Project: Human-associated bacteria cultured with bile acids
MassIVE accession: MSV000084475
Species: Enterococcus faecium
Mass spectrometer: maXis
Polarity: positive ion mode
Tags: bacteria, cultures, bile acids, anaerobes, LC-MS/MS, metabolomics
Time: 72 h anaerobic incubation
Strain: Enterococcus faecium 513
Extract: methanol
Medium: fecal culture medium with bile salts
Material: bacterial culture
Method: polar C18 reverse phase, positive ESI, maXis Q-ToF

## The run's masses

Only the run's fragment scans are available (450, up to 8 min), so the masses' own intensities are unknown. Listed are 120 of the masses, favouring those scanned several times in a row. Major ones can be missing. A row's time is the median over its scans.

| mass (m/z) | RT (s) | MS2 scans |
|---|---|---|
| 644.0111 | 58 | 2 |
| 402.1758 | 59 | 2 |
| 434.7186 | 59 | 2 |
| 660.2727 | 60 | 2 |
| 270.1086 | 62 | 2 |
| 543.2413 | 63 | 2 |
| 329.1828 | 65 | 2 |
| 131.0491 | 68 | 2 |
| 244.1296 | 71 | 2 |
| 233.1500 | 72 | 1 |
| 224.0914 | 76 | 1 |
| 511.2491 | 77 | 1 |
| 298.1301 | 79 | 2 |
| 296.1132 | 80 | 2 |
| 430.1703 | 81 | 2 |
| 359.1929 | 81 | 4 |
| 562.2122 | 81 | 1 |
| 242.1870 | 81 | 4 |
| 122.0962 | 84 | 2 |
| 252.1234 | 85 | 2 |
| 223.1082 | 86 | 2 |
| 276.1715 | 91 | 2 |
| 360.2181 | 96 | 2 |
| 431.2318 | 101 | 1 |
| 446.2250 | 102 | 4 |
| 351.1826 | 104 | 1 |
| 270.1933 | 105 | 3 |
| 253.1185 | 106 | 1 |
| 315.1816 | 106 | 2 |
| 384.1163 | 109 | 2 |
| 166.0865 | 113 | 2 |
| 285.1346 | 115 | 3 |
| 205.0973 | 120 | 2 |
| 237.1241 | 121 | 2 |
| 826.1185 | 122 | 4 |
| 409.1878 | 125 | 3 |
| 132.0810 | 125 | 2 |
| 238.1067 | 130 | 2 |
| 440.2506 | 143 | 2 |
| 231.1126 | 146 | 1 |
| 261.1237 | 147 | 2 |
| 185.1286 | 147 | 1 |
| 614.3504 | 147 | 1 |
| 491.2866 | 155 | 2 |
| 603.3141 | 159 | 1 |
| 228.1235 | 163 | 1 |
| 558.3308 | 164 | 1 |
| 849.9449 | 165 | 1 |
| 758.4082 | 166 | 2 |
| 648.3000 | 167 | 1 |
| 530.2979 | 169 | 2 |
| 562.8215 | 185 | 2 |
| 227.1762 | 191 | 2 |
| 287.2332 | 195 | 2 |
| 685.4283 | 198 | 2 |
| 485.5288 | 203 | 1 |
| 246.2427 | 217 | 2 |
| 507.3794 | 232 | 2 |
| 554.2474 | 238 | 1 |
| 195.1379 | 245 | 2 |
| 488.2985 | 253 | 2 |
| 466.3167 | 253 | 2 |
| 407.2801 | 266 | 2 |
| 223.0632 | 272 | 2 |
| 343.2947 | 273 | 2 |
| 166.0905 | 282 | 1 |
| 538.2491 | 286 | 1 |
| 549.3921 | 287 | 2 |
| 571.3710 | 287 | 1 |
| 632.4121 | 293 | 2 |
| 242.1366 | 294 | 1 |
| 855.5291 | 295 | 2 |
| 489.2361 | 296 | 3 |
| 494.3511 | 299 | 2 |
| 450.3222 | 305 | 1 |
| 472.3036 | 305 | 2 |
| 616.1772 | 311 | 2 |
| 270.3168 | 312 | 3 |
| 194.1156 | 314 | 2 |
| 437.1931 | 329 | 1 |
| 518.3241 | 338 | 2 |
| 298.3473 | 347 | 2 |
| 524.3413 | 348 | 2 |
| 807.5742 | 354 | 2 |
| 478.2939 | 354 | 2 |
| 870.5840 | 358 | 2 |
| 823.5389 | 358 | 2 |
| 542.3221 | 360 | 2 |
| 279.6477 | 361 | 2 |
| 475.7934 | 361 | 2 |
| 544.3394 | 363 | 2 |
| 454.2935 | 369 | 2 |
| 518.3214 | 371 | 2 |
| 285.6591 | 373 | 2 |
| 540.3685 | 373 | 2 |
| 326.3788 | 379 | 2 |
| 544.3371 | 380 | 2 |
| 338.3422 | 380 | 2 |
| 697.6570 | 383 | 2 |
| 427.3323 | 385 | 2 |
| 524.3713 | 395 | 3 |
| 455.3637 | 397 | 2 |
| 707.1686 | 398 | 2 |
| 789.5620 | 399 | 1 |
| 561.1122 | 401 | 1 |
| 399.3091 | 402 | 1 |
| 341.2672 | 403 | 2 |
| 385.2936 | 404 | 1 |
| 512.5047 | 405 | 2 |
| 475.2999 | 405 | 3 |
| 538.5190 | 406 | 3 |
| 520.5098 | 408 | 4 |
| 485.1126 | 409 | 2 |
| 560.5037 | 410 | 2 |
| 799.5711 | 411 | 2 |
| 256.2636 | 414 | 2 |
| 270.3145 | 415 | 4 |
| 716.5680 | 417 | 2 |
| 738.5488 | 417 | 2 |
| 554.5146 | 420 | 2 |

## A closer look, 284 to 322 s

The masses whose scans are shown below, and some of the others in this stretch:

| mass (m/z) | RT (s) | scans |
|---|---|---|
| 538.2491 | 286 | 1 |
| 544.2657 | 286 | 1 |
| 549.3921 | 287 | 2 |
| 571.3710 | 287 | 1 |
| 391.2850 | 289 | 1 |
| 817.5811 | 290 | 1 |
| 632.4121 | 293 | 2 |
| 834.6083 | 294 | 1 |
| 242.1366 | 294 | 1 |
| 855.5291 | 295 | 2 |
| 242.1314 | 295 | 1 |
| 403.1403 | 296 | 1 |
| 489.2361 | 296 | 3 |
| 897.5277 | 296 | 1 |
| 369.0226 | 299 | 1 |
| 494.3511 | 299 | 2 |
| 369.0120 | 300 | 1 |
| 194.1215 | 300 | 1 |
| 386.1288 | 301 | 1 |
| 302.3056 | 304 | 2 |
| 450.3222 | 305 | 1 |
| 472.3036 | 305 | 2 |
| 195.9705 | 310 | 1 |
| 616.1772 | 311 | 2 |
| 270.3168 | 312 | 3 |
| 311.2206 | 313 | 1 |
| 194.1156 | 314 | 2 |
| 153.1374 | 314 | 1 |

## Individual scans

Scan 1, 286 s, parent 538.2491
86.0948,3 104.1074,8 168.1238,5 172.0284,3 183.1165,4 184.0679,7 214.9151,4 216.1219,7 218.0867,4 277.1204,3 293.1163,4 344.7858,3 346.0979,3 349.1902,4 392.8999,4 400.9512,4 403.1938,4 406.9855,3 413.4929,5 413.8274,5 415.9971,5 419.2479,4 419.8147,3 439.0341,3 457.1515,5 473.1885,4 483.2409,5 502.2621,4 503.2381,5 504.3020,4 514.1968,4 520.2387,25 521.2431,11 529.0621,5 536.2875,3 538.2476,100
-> Losses from the precursor: H2O to 520.2387. Low-mass fragments fit 168.1238 C7H14N5+, 104.1074 C5H14NO+. Possible markers: 104.1074 (choline).

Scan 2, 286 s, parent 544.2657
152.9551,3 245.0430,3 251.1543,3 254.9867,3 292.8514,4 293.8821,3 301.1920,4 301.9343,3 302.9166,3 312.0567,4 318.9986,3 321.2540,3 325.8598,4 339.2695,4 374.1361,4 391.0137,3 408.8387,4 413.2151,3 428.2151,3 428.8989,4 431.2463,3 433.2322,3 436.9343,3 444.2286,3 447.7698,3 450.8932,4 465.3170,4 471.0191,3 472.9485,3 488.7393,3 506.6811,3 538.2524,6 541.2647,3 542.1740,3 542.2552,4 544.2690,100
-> Best ion formula, uncertain: C31H39NNaO6+. This scan alone may not settle the call.

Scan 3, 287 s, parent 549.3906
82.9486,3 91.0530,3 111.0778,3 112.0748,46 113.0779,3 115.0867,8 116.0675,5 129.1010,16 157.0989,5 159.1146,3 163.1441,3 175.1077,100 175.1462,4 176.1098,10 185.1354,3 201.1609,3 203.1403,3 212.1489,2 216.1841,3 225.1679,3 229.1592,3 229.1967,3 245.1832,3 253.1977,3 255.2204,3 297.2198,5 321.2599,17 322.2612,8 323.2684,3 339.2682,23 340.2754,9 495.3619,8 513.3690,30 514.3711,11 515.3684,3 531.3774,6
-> C31H53N2O6+; most likely C31H52N2O6 as [M+H]+. No structure assigned. Class: Steroids and steroid derivatives.
Candidates for C31H52N2O6 [M+H]+, with the chance of each: CC(=O)NC(CCCNC(=O)CCC(C)C1CCC2C3CCC4CC(O)CCC4(C)C3CC(O)C12C)C(=O)O 17%; CC(=O)NC(CCCNC(=O)CCC(C)C1CCC2C3C(O)CC4CC(O)CCC4(C)C3CCC12C)C(=O)O 14%; CC(=O)NCCCC(NC(=O)CCC(C)C1CCC2C3CCC4CC(O)CCC4(C)C3CC(O)C12C)C(=O)O (in silico) 11%; CC(=O)NC(CCCNC(=O)CCC(C)C1CCC2C3CC(O)C4CC(O)CCC4(C)C3CCC12C)C(=O)O 9%; none of these 49%
Peak formulas, by exact mass: m/z 112.0748 C6H10NO+; m/z 115.0867 C5H11N2O+; m/z 175.1077 C7H15N2O3+; m/z 339.2682 C24H35O+; m/z 513.3690 C31H49N2O4+ (2 H2O lost); m/z 531.3774 C31H51N2O5+ (H2O lost)

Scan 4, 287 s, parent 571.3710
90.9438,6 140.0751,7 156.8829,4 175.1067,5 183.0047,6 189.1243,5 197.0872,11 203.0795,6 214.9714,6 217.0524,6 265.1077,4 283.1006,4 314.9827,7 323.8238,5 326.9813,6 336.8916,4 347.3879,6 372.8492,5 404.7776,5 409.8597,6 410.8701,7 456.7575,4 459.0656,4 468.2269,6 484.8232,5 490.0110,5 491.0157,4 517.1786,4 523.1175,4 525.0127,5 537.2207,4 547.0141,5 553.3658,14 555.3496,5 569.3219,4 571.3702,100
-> Best ion formula, uncertain: C31H52N2NaO6+. Another ion of the same compound would help confirm this.

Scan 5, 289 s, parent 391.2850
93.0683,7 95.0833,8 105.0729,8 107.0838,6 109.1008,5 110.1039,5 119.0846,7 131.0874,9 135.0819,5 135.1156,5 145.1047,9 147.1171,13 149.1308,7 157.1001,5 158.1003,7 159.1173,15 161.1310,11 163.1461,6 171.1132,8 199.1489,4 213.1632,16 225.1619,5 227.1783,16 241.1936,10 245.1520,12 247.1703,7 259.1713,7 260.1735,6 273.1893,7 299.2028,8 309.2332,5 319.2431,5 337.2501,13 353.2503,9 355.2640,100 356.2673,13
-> Ion formula C24H39O4+; adduct and structure open. Class: Steroids and steroid derivatives. This scan alone may not settle the call.
Candidates for C24H38O4 [M+H]+, with the chance of each: 3a,7k-chenodeoxy-cholic-acid, CC(CCC(=O)O)C1CCC2C3C(=O)CC4CC(O)CCC4(C)C3CCC12C 6%; 3beta,6beta-Dihydroxychol-4-en-24-oic Acid, CC(CCC(=O)O)C1CCC2C3CC(O)C4=CC(O)CCC4(C)C3CCC12C 4%; 12alpha-hydroxy-3-oxo-5beta-cholan-24-oate, CC(CCC(=O)O)C1CCC2C3CCC4CC(=O)CCC4(C)C3CC(O)C12C 3%; none of these 87%
Peak formulas, by exact mass: m/z 109.1008 C8H13+; m/z 119.0846 C9H11+; m/z 147.1171 C11H15+; m/z 159.1173 C12H15+; m/z 199.1489 C15H19+; m/z 213.1632 C16H21+; m/z 227.1783 C17H23+; m/z 355.2640 C24H35O2+ (2 H2O lost)

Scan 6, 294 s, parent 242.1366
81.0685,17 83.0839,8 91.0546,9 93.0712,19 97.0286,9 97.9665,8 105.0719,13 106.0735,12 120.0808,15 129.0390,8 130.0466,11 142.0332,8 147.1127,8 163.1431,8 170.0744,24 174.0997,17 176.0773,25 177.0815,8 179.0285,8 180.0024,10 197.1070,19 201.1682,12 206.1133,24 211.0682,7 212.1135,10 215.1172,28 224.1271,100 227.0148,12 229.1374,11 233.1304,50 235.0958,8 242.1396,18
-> Low-mass fragments fit 147.1127 C6H15N2O2+.

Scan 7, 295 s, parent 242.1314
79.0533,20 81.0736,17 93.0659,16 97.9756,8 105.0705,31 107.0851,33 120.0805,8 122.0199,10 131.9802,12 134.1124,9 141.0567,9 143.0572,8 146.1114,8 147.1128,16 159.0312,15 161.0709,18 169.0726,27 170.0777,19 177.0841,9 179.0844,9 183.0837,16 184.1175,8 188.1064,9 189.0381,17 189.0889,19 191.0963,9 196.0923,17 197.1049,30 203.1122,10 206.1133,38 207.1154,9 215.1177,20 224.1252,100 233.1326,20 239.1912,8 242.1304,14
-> Low-mass fragments fit 120.0805 C8H10N+, 107.0851 C8H11+.

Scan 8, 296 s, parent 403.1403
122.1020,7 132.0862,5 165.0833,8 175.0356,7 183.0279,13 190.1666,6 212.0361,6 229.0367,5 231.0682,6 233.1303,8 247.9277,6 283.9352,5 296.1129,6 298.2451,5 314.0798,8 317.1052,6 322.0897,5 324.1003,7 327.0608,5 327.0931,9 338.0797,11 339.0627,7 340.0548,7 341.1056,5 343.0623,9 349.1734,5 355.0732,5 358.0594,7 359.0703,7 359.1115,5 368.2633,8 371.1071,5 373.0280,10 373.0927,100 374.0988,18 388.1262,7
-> Best ion formula, uncertain: C21H23O8+. Class: Flavonoids.
Candidates for C21H22O8 [M+H]+, with the chance of each: Nobiletin, COc1ccc(-c2cc(=O)c3c(OC)c(OC)c(OC)c(OC)c3o2)cc1OC 8%; Hexamethylquercetagetin, COc1ccc(-c2oc3cc(OC)c(OC)c(OC)c3c(=O)c2OC)cc1OC 5%; COc1ccc(OC)c(-c2cc(=O)c3c(OC)c(OC)c(OC)c(OC)c3o2)c1 4%; none of these 83%
Peak formulas, by exact mass: m/z 183.0279 C8H7O5+; m/z 359.1115 C19H19O7+ (C2H4O lost); m/z 373.0927 C19H17O8+ (C2H6 lost)

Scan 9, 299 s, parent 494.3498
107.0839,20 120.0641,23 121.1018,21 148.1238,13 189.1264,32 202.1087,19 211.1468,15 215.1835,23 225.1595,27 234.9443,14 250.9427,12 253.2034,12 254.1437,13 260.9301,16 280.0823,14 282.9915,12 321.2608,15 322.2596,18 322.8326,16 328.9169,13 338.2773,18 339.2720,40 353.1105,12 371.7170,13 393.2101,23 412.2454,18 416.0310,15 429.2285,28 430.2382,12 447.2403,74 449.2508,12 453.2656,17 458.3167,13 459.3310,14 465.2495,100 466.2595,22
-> Ion formula C28H48NO6+; adduct and structure open. This scan alone may not settle the call. Some main peaks are unassigned, so the spectrum may be mixed.

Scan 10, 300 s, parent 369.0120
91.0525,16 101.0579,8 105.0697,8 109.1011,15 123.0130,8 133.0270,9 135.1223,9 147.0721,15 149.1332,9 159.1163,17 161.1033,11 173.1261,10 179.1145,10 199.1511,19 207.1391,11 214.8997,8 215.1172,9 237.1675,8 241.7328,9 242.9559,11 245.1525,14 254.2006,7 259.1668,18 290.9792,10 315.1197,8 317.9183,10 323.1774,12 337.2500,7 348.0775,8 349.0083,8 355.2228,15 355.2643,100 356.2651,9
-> Low-mass fragments fit 159.1163 C12H15+, 109.1011 C8H13+, 105.0697 C8H9+.

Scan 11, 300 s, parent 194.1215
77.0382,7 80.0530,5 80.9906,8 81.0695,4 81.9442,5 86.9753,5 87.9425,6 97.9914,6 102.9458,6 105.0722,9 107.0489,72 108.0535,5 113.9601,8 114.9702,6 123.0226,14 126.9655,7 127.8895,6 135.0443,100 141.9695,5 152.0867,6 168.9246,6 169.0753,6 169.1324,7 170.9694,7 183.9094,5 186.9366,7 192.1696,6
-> Unknown.

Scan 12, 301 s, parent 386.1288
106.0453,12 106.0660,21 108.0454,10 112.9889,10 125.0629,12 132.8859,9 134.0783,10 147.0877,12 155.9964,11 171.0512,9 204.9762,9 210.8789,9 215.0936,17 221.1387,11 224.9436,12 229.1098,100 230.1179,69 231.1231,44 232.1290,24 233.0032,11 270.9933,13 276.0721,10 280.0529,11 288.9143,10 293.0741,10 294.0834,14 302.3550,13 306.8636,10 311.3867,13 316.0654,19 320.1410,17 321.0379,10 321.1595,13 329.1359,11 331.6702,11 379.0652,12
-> C18H20N5O3S+; most likely C18H19N5O3S as [M+H]+. No structure assigned. This scan alone may not settle the call.
Peak formulas, by exact mass: m/z 106.0660 C7H8N+; m/z 147.0877 C4H11N4O2+; m/z 171.0512 C5H7N4O3+; m/z 229.1098 C14H15NO2+•; m/z 230.1179 C14H16NO2+; m/z 231.1231 C12H15N4O+; m/z 280.0529 C15H10N3OS+; m/z 293.0741 C17H13N2OS+ (CH7N3O2 lost); m/z 316.0654 C17H10N5S+

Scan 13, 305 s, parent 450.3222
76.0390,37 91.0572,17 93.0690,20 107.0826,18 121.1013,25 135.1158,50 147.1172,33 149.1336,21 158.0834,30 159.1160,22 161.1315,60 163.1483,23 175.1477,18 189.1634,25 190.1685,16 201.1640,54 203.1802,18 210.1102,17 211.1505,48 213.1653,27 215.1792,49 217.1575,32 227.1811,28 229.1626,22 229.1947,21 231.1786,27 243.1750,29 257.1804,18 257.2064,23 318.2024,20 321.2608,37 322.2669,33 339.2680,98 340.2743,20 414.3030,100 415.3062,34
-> Ion formula C26H44NO5+; adduct and structure open.

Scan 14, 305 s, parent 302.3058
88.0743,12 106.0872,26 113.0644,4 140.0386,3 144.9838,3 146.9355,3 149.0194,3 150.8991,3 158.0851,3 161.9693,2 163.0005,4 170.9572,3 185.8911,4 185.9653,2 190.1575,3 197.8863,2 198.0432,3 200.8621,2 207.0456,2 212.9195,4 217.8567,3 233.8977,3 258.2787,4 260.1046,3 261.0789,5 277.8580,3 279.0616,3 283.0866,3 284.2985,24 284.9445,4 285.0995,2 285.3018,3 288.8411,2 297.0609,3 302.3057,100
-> Best ion formula, uncertain: C18H40NO2+.

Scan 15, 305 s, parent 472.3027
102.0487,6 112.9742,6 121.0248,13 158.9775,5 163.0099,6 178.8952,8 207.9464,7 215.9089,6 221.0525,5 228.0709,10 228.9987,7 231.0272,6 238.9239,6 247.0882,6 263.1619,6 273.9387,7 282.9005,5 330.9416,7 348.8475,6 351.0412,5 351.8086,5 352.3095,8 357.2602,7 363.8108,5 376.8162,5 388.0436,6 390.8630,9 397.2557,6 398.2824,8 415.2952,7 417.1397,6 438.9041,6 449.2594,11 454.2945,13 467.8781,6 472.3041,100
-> Ion formula C26H43NNaO5+; adduct and structure open. This scan alone may not settle the call.

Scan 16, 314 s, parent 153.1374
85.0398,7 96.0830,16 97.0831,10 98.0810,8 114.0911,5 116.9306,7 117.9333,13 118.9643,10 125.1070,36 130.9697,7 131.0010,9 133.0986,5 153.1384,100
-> Losses from the precursor: C2H4 to 125.1070. Low-mass fragments fit 125.1070 C7H13N2+.

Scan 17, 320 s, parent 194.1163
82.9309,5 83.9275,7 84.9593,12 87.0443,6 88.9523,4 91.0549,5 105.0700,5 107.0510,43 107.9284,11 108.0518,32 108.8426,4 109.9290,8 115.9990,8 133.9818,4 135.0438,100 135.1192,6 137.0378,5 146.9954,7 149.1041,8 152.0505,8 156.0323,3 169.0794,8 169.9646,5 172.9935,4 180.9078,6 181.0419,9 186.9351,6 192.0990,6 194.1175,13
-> Low-mass fragments fit 105.0700 C8H9+, 87.0443 C4H7O2+.

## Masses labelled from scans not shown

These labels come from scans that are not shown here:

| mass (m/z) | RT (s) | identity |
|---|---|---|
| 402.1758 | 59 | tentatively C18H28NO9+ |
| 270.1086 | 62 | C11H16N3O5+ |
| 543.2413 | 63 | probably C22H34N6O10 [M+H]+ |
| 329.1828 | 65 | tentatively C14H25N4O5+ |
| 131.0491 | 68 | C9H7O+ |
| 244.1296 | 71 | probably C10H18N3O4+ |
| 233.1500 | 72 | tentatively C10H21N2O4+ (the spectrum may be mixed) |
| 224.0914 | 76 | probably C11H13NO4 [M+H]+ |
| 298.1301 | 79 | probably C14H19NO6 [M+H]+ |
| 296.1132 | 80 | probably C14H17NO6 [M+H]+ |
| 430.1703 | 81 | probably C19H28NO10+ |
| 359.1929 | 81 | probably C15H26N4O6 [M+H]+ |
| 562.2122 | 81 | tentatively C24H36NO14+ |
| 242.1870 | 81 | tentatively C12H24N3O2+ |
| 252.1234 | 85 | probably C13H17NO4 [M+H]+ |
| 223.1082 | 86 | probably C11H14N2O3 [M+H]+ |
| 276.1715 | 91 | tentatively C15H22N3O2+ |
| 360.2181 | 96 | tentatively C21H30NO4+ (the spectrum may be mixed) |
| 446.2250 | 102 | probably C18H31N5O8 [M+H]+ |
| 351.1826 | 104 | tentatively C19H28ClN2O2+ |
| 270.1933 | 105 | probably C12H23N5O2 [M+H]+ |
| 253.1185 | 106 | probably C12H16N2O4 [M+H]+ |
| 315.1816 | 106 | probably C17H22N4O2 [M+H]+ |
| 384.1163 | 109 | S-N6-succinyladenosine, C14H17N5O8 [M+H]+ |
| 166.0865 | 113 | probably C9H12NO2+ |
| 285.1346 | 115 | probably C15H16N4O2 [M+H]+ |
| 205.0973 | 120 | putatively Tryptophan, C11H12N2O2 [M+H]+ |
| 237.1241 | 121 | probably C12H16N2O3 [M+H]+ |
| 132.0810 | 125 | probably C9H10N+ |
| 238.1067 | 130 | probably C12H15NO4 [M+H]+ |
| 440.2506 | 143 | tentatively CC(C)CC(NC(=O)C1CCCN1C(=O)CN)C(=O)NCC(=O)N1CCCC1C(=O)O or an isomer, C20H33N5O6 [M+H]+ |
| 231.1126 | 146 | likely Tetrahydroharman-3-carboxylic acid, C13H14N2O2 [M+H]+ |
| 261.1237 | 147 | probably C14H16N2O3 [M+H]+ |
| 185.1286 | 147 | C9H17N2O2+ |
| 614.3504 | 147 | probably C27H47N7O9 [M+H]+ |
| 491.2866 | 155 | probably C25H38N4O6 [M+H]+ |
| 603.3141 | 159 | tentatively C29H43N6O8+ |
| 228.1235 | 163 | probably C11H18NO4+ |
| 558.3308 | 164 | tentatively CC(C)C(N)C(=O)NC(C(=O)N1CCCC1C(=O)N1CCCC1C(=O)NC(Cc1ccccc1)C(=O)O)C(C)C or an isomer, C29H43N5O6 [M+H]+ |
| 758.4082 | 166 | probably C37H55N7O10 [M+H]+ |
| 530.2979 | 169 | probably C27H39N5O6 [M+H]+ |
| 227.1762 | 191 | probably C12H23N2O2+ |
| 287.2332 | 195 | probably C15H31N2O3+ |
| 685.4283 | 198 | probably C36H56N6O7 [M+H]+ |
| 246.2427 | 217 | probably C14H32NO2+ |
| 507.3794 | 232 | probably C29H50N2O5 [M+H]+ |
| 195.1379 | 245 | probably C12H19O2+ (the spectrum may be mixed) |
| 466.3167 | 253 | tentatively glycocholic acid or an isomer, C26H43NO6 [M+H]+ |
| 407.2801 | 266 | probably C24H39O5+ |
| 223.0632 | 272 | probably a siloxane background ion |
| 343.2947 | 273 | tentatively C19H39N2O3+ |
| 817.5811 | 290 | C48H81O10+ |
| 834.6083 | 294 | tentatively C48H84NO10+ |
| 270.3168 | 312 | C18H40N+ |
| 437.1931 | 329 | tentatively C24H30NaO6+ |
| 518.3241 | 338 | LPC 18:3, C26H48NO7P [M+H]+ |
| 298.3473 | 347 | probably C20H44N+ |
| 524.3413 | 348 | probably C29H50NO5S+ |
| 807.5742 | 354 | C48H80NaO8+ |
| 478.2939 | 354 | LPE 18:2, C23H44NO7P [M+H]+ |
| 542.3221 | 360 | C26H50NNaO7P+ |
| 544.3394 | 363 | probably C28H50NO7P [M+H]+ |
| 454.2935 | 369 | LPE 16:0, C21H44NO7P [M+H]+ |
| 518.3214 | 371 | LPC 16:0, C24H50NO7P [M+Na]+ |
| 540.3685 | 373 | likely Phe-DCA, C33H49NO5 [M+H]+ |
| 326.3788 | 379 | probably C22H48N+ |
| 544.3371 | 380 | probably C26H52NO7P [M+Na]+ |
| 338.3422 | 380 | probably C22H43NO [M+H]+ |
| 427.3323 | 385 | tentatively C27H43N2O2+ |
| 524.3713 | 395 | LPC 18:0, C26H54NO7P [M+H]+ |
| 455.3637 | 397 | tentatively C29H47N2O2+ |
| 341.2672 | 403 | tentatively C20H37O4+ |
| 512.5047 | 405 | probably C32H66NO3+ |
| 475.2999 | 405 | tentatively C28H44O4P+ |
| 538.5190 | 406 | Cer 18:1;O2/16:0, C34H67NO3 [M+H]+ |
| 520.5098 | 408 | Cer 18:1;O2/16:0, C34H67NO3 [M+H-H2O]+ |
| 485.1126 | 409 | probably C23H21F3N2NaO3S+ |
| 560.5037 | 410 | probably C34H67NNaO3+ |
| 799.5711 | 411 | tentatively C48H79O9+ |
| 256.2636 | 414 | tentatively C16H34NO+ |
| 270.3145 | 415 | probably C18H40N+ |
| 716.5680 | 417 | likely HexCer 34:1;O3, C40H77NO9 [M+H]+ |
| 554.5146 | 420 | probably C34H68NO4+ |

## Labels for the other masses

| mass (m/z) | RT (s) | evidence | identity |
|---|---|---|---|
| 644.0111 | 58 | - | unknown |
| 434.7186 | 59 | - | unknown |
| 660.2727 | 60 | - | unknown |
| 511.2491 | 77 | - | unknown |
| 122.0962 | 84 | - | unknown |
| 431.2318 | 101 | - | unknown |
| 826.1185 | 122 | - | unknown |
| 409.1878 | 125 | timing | probably [2M+H]+ of the molecule that gives 205.0973 (putatively Tryptophan) |
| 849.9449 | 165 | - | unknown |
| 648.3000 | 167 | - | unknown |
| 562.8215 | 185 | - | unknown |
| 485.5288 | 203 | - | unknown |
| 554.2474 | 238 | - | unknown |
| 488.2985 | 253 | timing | probably [M+Na]+ of the molecule that gives 466.3167 (tentatively glycocholic acid or an isomer) |
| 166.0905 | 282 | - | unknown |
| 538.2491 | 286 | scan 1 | unknown |
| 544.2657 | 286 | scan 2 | tentatively C31H39NNaO6+ |
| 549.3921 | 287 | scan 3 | probably C31H52N2O6 [M+H]+ |
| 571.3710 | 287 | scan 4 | tentatively C31H52N2NaO6+ |
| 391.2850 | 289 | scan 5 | probably C24H39O4+ |
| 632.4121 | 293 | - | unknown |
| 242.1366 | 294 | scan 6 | unknown |
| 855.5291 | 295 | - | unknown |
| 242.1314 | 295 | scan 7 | unknown |
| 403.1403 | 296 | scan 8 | tentatively C21H23O8+ |
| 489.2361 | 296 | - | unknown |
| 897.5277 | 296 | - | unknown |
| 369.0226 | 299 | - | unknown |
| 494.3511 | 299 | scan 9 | probably C28H48NO6+ (the spectrum may be mixed) |
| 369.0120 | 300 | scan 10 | unknown |
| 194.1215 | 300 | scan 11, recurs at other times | unknown (perhaps background, or a peak's tail) |
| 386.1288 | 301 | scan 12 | probably C18H19N5O3S [M+H]+ |
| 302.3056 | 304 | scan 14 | tentatively C18H40NO2+ |
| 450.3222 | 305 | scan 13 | probably C26H44NO5+ |
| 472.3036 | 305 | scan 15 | probably C26H43NNaO5+ |
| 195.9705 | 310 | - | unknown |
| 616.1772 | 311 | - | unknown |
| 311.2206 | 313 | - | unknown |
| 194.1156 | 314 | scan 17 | unknown |
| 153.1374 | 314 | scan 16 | unknown |
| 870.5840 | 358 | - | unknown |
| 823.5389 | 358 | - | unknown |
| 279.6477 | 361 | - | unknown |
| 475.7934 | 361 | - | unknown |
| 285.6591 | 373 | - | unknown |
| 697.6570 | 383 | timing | probably [2M+Na]+ of the molecule that gives 338.3422 (C22H43NO) |
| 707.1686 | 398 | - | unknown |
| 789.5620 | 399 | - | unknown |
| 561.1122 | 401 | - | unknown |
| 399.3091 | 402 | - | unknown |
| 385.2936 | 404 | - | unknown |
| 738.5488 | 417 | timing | probably [M+Na]+ of the molecule that gives 716.5680 (likely HexCer 34:1;O3) |

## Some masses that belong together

- At 120 s, 2 masses probably come from one molecule, putatively Tryptophan (C11H12N2O2): 205.0973 [M+H]+ and 409.1878 [2M+H]+.
- At 253 s, 2 masses probably come from one molecule, tentatively glycocholic acid or an isomer (C26H43NO6): 466.3167 [M+H]+ and 488.2985 [M+Na]+.
- At 380 s, 2 masses probably come from one molecule, C22H43NO: 338.3422 [M+H]+ and 697.6570 [2M+Na]+.
- At 417 s, 2 masses probably come from one molecule, likely HexCer 34:1;O3 (C40H77NO9): 716.5680 [M+H]+ and 738.5488 [M+Na]+.